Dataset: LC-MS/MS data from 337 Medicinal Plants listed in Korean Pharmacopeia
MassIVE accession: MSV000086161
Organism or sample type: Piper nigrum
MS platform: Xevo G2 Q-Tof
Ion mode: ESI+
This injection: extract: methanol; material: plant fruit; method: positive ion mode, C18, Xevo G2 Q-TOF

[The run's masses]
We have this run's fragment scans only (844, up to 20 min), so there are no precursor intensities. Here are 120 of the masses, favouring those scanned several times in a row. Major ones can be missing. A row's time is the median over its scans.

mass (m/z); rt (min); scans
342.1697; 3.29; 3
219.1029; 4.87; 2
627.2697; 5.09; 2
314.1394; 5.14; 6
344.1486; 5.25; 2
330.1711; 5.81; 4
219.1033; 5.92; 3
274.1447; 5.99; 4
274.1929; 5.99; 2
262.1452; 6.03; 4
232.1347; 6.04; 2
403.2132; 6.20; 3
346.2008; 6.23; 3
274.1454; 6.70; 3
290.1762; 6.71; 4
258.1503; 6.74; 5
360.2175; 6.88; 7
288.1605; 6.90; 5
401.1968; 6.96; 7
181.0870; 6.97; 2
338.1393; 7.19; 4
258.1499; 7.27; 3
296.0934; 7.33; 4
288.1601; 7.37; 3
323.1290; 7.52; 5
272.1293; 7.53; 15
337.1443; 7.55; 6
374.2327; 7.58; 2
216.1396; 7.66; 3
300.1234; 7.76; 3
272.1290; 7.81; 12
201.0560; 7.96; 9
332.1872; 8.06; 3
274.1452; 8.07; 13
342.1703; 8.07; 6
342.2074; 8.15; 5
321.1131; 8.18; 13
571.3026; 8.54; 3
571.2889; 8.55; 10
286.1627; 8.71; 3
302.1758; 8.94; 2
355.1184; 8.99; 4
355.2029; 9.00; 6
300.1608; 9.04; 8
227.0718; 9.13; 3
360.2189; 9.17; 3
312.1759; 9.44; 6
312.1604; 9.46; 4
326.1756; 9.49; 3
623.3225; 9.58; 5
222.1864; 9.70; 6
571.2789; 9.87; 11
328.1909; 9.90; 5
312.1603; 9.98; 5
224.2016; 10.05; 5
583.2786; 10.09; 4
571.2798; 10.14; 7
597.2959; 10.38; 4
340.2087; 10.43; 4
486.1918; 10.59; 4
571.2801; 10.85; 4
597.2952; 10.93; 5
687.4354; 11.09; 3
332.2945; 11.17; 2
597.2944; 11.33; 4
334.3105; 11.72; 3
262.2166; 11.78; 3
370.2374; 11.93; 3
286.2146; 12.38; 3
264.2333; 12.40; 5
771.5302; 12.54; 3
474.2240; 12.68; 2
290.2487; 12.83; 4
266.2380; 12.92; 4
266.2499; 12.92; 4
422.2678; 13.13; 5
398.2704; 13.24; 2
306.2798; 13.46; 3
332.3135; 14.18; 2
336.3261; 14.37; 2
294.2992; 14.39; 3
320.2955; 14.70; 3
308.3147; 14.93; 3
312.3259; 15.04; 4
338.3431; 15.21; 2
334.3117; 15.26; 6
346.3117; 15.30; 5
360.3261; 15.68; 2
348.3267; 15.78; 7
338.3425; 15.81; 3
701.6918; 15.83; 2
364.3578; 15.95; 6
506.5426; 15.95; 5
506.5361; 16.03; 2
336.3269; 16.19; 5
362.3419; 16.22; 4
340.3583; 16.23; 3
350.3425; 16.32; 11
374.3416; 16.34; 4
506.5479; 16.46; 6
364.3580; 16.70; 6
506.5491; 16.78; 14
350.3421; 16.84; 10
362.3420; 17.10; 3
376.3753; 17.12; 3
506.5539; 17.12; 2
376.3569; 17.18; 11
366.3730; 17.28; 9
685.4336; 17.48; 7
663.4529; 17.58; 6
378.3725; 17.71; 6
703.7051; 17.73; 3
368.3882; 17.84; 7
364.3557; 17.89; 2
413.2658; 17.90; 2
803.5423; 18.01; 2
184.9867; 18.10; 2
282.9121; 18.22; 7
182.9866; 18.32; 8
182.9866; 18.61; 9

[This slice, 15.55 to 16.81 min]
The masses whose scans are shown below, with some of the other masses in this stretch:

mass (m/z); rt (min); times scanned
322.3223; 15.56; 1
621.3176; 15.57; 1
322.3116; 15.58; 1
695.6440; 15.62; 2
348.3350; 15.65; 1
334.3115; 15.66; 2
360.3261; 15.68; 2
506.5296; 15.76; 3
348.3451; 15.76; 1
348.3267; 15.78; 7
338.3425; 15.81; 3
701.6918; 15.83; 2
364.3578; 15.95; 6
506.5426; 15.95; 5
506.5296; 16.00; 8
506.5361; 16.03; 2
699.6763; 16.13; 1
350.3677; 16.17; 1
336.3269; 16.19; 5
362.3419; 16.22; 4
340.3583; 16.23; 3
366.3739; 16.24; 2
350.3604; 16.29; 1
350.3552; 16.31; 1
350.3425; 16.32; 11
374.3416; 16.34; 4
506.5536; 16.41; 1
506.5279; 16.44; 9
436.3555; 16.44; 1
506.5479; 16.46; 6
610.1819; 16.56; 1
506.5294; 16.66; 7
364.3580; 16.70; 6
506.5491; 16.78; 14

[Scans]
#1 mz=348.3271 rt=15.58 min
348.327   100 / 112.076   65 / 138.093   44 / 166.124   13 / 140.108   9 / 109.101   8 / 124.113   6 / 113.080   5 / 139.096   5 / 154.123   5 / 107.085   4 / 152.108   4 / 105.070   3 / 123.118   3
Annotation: Formula candidates: C23H42NO+, score 0.82. Top candidate: [M+H]+ of C23H41NO. If C23H42NO+: peaks explained: 166.124 C10H16NO+, 154.123 C9H16NO+, 152.108 C9H14NO+, 140.108 C8H14NO+, 138.093 C8H12NO+, 124.113 C8H14N+, 123.118 C9H15+, 112.076 C6H10NO+, 109.101 C8H13+, 107.085 C8H11+, 105.070 C8H9+. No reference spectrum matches.

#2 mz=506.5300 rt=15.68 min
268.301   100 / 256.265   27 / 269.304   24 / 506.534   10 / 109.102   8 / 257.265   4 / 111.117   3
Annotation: Ion formula C34H68NO+; adduct and structure open. Likely class: Fatty Acyls.
Fragment ions:
  109.102: C8H13+
  256.265: C16H34NO+
  268.301: C18H38N+
  506.534: C34H68NO+ (precursor)

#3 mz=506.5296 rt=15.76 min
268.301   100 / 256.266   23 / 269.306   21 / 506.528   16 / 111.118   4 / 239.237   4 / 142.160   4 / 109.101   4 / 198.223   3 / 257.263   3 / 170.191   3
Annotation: Ion formula C34H68NO+; adduct and structure open. Likely class: Fatty Acyls.
Fragment ions:
  256.266: C16H34NO+
  268.301: C18H38N+
  506.528: C34H68NO+ (precursor)

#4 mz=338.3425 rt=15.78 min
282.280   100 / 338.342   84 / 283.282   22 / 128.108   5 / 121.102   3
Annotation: Ion C22H44NO+, likely [M+H]+ of C22H43NO; structure open.
Fragment ions:
  128.108: C7H14NO+
  282.280: C18H36NO+ (loss of C4H8)
  338.342: C22H44NO+ (precursor)

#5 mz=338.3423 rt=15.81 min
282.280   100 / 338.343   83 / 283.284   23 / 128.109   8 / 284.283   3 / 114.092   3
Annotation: Ion C22H44NO+, likely [M+H]+ of C22H43NO; structure open.
Fragment ions:
  128.109: C7H14NO+
  282.280: C18H36NO+ (loss of C4H8)
  338.343: C22H44NO+ (precursor)

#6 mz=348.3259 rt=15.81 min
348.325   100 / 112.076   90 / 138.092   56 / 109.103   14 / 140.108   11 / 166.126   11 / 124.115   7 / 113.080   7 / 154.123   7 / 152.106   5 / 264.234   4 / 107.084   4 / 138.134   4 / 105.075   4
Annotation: Formula candidates: C23H42NO+, score 0.81. Top candidate: [M+H]+ of C23H41NO. If C23H42NO+: assigned ions: 264.234 C17H30NO+, 154.123 C9H16NO+, 140.108 C8H14NO+, 138.092 C8H12NO+, 112.076 C6H10NO+, 109.103 C8H13+. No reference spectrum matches.

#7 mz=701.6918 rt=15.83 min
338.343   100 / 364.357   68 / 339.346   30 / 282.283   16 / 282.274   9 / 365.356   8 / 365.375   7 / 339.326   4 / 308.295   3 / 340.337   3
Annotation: Formula candidates: C46H89N2O2+, score 0.68. If C46H89N2O2+: peaks explained: 365.356 C23H45N2O+, 364.357 C24H46NO+, 339.326 C22H43O2+, 338.343 C22H44NO+, 282.283 C18H36NO+. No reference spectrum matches.

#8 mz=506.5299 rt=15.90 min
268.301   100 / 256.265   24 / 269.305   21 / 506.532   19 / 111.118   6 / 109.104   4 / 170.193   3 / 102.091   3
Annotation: Ion formula C34H68NO+; adduct and structure open. Likely class: Fatty Acyls.
Fragment ions:
  111.118: C8H15+
  256.265: C16H34NO+
  268.301: C18H38N+
  506.532: C34H68NO+ (precursor)

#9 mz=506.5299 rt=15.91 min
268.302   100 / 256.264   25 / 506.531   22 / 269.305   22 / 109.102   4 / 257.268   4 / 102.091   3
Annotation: Ion formula C34H68NO+; adduct and structure open. Likely class: Fatty Acyls.
Fragment ions:
  109.102: C8H13+
  256.264: C16H34NO+
  268.302: C18H38N+
  506.531: C34H68NO+ (precursor)

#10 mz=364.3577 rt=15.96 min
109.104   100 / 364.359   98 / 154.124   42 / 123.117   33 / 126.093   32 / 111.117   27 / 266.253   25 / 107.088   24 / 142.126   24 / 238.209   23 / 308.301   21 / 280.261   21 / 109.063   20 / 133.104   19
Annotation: Best ion formula, uncertain: C24H46NO+. This scan alone may not settle the call.

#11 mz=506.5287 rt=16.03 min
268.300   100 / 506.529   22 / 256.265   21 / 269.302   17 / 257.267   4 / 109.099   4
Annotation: Ion formula C34H68NO+; adduct and structure open. Likely class: Fatty Acyls.
Fragment ions:
  256.265: C16H34NO+
  268.300: C18H38N+
  506.529: C34H68NO+ (precursor)

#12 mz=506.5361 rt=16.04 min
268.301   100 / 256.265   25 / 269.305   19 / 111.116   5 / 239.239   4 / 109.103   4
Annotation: [M+H]+ of C34H67NO; a weak lead is N-[(Z)-octadec-9-enyl]hexadecanamide, CCCCCCCCC=CCCCCCCCCNC(=O)CCCCCCCCCCCCCCC or something close to it.
Fragment ions:
  111.116: C8H15+
  256.265: C16H34NO+
  268.301: C18H38N+

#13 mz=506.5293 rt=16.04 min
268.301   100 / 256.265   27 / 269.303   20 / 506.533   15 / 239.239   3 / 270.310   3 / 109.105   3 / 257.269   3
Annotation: Ion formula C34H68NO+; adduct and structure open. Likely class: Fatty Acyls.
Fragment ions:
  256.265: C16H34NO+
  268.301: C18H38N+
  506.533: C34H68NO+ (precursor)

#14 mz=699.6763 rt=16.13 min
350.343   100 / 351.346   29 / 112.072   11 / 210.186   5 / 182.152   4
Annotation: Probably FA 18:1 amide of piperidine, C23H43NO, as [2M+H]+. Another ion of the same compound would help confirm this.
Fragment ions:
  210.186: C13H24NO+
  350.343: C23H44NO+

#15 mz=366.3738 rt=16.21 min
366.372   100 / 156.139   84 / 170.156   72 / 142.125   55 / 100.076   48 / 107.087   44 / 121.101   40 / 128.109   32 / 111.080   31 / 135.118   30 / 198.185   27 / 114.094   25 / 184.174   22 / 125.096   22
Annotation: [M+H]+ of C24H47NO; a weak lead is N-pentylnonadec-9-enamide, CCCCCCCCCC=CCCCCCCCC(=O)NCCCCC or something close to it. Likely class: Fatty Acyls.
Chance of each structure for C24H47NO [M+H]+:
  N-pentylnonadec-9-enamide, CCCCCCCCCC=CCCCCCCCC(=O)NCCCCC (0.14)
  CCCCCCCCC=CCCCCCCCCCC(=O)NCCCC (in silico) (0.04)
  other (0.82)
Fragment ions:
  100.076: C5H10NO+
  107.087: C8H11+
  111.080: C7H11O+
  121.101: C9H13+
  125.096: C8H13O+
  128.109: C7H14NO+
  135.118: C10H15+
  142.125: C8H16NO+
  156.139: C9H18NO+
  170.156: C10H20NO+ (loss of C14H28)
  198.185: C12H24NO+ (loss of C12H24)
  366.372: C24H48NO+ (precursor)

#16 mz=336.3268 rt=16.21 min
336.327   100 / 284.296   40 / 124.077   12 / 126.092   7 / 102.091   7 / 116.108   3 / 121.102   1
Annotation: Ion C22H42NO+, likely [M+H]+ of C22H41NO; structure open.
Fragment ions:
  102.091: C5H12NO+
  116.108: C6H14NO+
  124.077: C7H10NO+
  126.092: C7H12NO+
  284.296: C18H38NO+ (loss of C4H4)
  336.327: C22H42NO+ (precursor)

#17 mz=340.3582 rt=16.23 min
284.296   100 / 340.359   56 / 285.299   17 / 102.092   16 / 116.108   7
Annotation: [M+H]+ of C22H45NO; a weak lead is N-butyloctadecanamide, CCCCCCCCCCCCCCCCCC(=O)NCCCC or something close to it.
Chance of each structure for C22H45NO [M+H]+:
  N-butyloctadecanamide, CCCCCCCCCCCCCCCCCC(=O)NCCCC (0.12)
  other (0.88)
Fragment ions:
  102.092: C5H12NO+
  116.108: C6H14NO+
  284.296: C18H38NO+ (loss of C4H8)
  340.359: C22H46NO+ (precursor)

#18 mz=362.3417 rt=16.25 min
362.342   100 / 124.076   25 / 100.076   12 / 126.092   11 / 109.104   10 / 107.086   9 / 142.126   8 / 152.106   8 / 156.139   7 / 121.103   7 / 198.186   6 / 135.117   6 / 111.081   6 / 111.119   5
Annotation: Comes out with scan 17, and together they fit one molecule, C22H45NO, as [M+H]+ there and [M+Na]+ here. So this ion is probably C22H45NNaO+.
Fragment ions:
  100.076: C5H10NO+
  107.086: C8H11+
  111.081: C7H11O+
  111.119: C8H15+
  121.103: C9H13+
  135.117: C10H15+
  152.106: C7H15NNaO+
  156.139: C9H18NO+
  198.186: C12H24NO+ (loss of C10H21Na)
  362.342: C22H45NNaO+ (precursor)

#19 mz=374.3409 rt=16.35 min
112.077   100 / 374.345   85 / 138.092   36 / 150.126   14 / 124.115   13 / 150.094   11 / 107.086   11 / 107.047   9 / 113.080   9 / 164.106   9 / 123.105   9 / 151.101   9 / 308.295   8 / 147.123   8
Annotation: Formula candidates: C25H44NO+, score 0.58. Top candidate: [M+H]+ of C25H43NO. If C25H44NO+: peaks explained: 308.295 C20H38NO+, 150.094 C9H12NO+, 138.092 C8H12NO+, 112.077 C6H10NO+, 107.086 C8H11+. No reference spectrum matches.

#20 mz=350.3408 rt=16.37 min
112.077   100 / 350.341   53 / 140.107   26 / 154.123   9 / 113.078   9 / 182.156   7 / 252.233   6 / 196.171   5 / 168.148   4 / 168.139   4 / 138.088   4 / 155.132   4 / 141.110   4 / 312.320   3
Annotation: Probably FA 18:1 amide of piperidine, C23H43NO, as [M+H]+.
Fragment ions:
  112.077: C6H10NO+
  140.107: C8H14NO+
  154.123: C9H16NO+ (loss of C14H28)
  168.139: C10H18NO+ (loss of C13H26)
  182.156: C11H20NO+ (loss of C12H24)
  196.171: C12H22NO+ (loss of C11H22)
  252.233: C16H30NO+ (loss of C7H14)
  350.341: C23H44NO+ (precursor)

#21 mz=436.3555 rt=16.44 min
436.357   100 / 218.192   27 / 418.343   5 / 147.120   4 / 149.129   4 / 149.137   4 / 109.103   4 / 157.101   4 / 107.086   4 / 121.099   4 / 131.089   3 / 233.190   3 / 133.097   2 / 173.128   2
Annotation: Fragments with one fitting formula: 149.129 C6H17N2O2+, 133.097 C5H13N2O2+, 109.103 C8H13+. Formula candidates: C25H46N3O3+, score 0.21. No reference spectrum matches.

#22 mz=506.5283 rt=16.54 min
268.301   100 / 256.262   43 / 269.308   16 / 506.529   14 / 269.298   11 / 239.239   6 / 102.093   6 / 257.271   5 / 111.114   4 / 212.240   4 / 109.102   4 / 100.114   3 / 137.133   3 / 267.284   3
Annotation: [M+H]+ of C34H67NO; a weak lead is N-[(Z)-octadec-9-enyl]hexadecanamide, CCCCCCCCC=CCCCCCCCCNC(=O)CCCCCCCCCCCCCCC or something close to it. Likely class: Fatty Acyls.
Fragment ions:
  102.093: C5H12NO+
  239.239: C16H31O+
  268.301: C18H38N+
  506.529: C34H68NO+ (precursor)

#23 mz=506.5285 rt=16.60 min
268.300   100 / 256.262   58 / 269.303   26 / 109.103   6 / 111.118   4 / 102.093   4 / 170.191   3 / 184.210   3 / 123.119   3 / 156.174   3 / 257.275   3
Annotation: [M+H]+ of C34H67NO; a weak lead is N-[(Z)-octadec-9-enyl]hexadecanamide, CCCCCCCCC=CCCCCCCCCNC(=O)CCCCCCCCCCCCCCC or something close to it. Likely class: Fatty Acyls.
Fragment ions:
  102.093: C5H12NO+
  109.103: C8H13+
  111.118: C8H15+
  268.300: C18H38N+

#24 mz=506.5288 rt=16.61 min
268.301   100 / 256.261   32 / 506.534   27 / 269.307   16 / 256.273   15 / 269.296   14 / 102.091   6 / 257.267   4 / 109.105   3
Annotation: [M+H]+ of C34H67NO; a weak lead is N-[(Z)-octadec-9-enyl]hexadecanamide, CCCCCCCCC=CCCCCCCCCNC(=O)CCCCCCCCCCCCCCC or something close to it. Likely class: Fatty Acyls.
Fragment ions:
  102.091: C5H12NO+
  268.301: C18H38N+
  506.534: C34H68NO+ (precursor)

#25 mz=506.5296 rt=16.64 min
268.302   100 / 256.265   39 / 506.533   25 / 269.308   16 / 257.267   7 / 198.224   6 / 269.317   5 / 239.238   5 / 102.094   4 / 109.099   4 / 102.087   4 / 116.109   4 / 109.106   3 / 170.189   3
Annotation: [M+H]+ of C34H67NO; a weak lead is N-[(Z)-octadec-9-enyl]hexadecanamide, CCCCCCCCC=CCCCCCCCCNC(=O)CCCCCCCCCCCCCCC or something close to it. Likely class: Fatty Acyls.
Fragment ions:
  198.224: C13H28N+
  239.238: C16H31O+
  256.265: C16H34NO+
  268.302: C18H38N+
  506.533: C34H68NO+ (precursor)

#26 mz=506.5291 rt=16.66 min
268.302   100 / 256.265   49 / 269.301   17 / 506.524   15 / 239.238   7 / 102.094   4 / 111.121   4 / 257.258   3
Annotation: [M+H]+ of C34H67NO; a weak lead is N-[(Z)-octadec-9-enyl]hexadecanamide, CCCCCCCCC=CCCCCCCCCNC(=O)CCCCCCCCCCCCCCC or something close to it. Likely class: Fatty Acyls.
Fragment ions:
  239.238: C16H31O+
  256.265: C16H34NO+
  268.302: C18H38N+

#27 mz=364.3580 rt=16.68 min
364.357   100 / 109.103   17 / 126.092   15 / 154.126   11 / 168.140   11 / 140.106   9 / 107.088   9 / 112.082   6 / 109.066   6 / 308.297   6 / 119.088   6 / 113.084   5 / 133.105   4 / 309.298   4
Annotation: Probably FA 20:1 amide of pyrrolidine, C24H45NO, as [M+H]+. This scan alone may not settle the call.
Fragment ions:
  109.066: C7H9O+
  109.103: C8H13+
  119.088: C9H11+
  126.092: C7H12NO+
  140.106: C8H14NO+
  168.140: C10H18NO+ (loss of C14H28)
  308.297: C20H38NO+ (loss of C4H8)
  364.357: C24H46NO+ (precursor)

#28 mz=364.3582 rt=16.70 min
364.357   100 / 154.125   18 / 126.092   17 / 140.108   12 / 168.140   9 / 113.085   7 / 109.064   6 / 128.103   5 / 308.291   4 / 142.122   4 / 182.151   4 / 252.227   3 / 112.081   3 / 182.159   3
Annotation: Best ion formula, uncertain: C24H46NO+.
Fragment ions:
  109.064: C7H9O+
  126.092: C7H12NO+
  140.108: C8H14NO+
  142.122: C8H16NO+
  154.125: C9H16NO+
  168.140: C10H18NO+ (loss of C14H28)
  364.357: C24H46NO+ (precursor)

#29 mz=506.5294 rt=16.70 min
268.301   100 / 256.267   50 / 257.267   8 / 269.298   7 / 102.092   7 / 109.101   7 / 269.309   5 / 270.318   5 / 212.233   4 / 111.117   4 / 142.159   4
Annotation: [M+H]+ of C34H67NO; a weak lead is N-[(Z)-octadec-9-enyl]hexadecanamide, CCCCCCCCC=CCCCCCCCCNC(=O)CCCCCCCCCCCCCCC or something close to it. Likely class: Fatty Acyls.
Fragment ions:
  102.092: C5H12NO+
  109.101: C8H13+
  256.267: C16H34NO+
  268.301: C18H38N+
  270.318: C18H40N+

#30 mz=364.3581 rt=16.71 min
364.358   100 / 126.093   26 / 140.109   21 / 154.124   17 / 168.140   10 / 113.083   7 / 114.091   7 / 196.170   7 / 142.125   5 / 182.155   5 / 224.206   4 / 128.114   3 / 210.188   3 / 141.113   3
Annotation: Ion C24H46NO+, likely [M+H]+ of C24H45NO; structure open.
Fragment ions:
  114.091: C6H12NO+
  126.093: C7H12NO+
  140.109: C8H14NO+
  154.124: C9H16NO+
  168.140: C10H18NO+ (loss of C14H28)
  182.155: C11H20NO+ (loss of C13H26)
  196.170: C12H22NO+ (loss of C12H24)
  210.188: C13H24NO+ (loss of C11H22)
  364.358: C24H46NO+ (precursor)

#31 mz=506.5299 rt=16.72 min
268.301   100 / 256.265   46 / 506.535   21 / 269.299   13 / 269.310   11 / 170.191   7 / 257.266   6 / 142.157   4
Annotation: Ion formula C34H68NO+; adduct and structure open. Likely class: Fatty Acyls.
Fragment ions:
  170.191: C11H24N+
  256.265: C16H34NO+
  268.301: C18H38N+
  506.535: C34H68NO+ (precursor)

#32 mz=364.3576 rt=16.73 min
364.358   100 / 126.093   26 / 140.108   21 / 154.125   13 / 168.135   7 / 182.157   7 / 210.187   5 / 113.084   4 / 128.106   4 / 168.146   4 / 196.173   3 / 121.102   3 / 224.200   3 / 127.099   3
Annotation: Ion C24H46NO+, likely [M+H]+ of C24H45NO; structure open.
Fragment ions:
  121.102: C9H13+
  126.093: C7H12NO+
  140.108: C8H14NO+
  154.125: C9H16NO+
  196.173: C12H22NO+ (loss of C12H24)
  210.187: C13H24NO+ (loss of C11H22)
  364.358: C24H46NO+ (precursor)

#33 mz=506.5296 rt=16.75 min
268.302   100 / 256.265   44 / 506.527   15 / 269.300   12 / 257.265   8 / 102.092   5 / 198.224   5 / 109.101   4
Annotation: [M+H]+ of C34H67NO; a weak lead is N-[(Z)-octadec-9-enyl]hexadecanamide, CCCCCCCCC=CCCCCCCCCNC(=O)CCCCCCCCCCCCCCC or something close to it. Likely class: Fatty Acyls.
Fragment ions:
  102.092: C5H12NO+
  198.224: C13H28N+
  256.265: C16H34NO+
  268.302: C18H38N+
  506.527: C34H68NO+ (precursor)

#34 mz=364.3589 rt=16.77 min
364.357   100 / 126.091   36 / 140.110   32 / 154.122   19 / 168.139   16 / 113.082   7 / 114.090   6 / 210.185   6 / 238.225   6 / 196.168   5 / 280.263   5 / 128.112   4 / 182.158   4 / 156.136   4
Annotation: Best ion formula, uncertain: C24H46NO+.

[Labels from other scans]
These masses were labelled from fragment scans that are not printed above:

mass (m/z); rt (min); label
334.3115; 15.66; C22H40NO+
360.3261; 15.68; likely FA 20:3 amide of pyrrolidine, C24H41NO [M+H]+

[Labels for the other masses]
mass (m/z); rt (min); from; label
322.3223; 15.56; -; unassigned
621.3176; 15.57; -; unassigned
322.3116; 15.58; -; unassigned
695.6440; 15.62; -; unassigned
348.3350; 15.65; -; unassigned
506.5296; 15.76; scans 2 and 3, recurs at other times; C34H68NO+ (perhaps background, or a peak's tail)
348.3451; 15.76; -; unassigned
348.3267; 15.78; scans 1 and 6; unassigned
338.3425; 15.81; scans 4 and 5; probably C22H43NO [M+H]+
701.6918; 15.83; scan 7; unassigned
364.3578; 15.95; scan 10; tentatively C24H46NO+
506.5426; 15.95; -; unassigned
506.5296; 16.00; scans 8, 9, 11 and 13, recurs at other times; C34H68NO+ (perhaps background, or a peak's tail)
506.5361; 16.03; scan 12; tentatively N-[(Z)-octadec-9-enyl]hexadecanamide or an isomer, C34H67NO [M+H]+
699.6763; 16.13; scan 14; likely FA 18:1 amide of piperidine, C23H43NO [2M+H]+
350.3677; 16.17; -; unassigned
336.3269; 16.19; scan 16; probably C22H41NO [M+H]+
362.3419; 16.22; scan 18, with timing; probably [M+Na]+ of the molecule that gives 340.3583 (tentatively N-butyloctadecanamide or an isomer)
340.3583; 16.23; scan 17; tentatively N-butyloctadecanamide or an isomer, C22H45NO [M+H]+
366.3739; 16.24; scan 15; tentatively N-pentylnonadec-9-enamide or an isomer, C24H47NO [M+H]+
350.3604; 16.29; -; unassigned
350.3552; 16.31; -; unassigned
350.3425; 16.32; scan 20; likely FA 18:1 amide of piperidine, C23H43NO [M+H]+
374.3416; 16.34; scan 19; unassigned
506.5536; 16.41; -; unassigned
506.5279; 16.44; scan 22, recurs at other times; tentatively N-[(Z)-octadec-9-enyl]hexadecanamide or an isomer, C34H67NO [M+H]+ (perhaps background, or a peak's tail)
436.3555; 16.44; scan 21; unassigned
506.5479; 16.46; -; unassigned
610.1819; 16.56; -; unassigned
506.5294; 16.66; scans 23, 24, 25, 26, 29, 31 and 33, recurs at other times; tentatively N-[(Z)-octadec-9-enyl]hexadecanamide or an isomer, C34H67NO [M+H]+ (perhaps background, or a peak's tail)
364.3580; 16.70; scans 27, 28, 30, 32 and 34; likely FA 20:1 amide of pyrrolidine, C24H45NO [M+H]+
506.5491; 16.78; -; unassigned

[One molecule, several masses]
- At 16.23 min, 2 masses probably come from one molecule, tentatively N-butyloctadecanamide or an isomer (C22H45NO): 340.3583 [M+H]+ and 362.3419 [M+Na]+.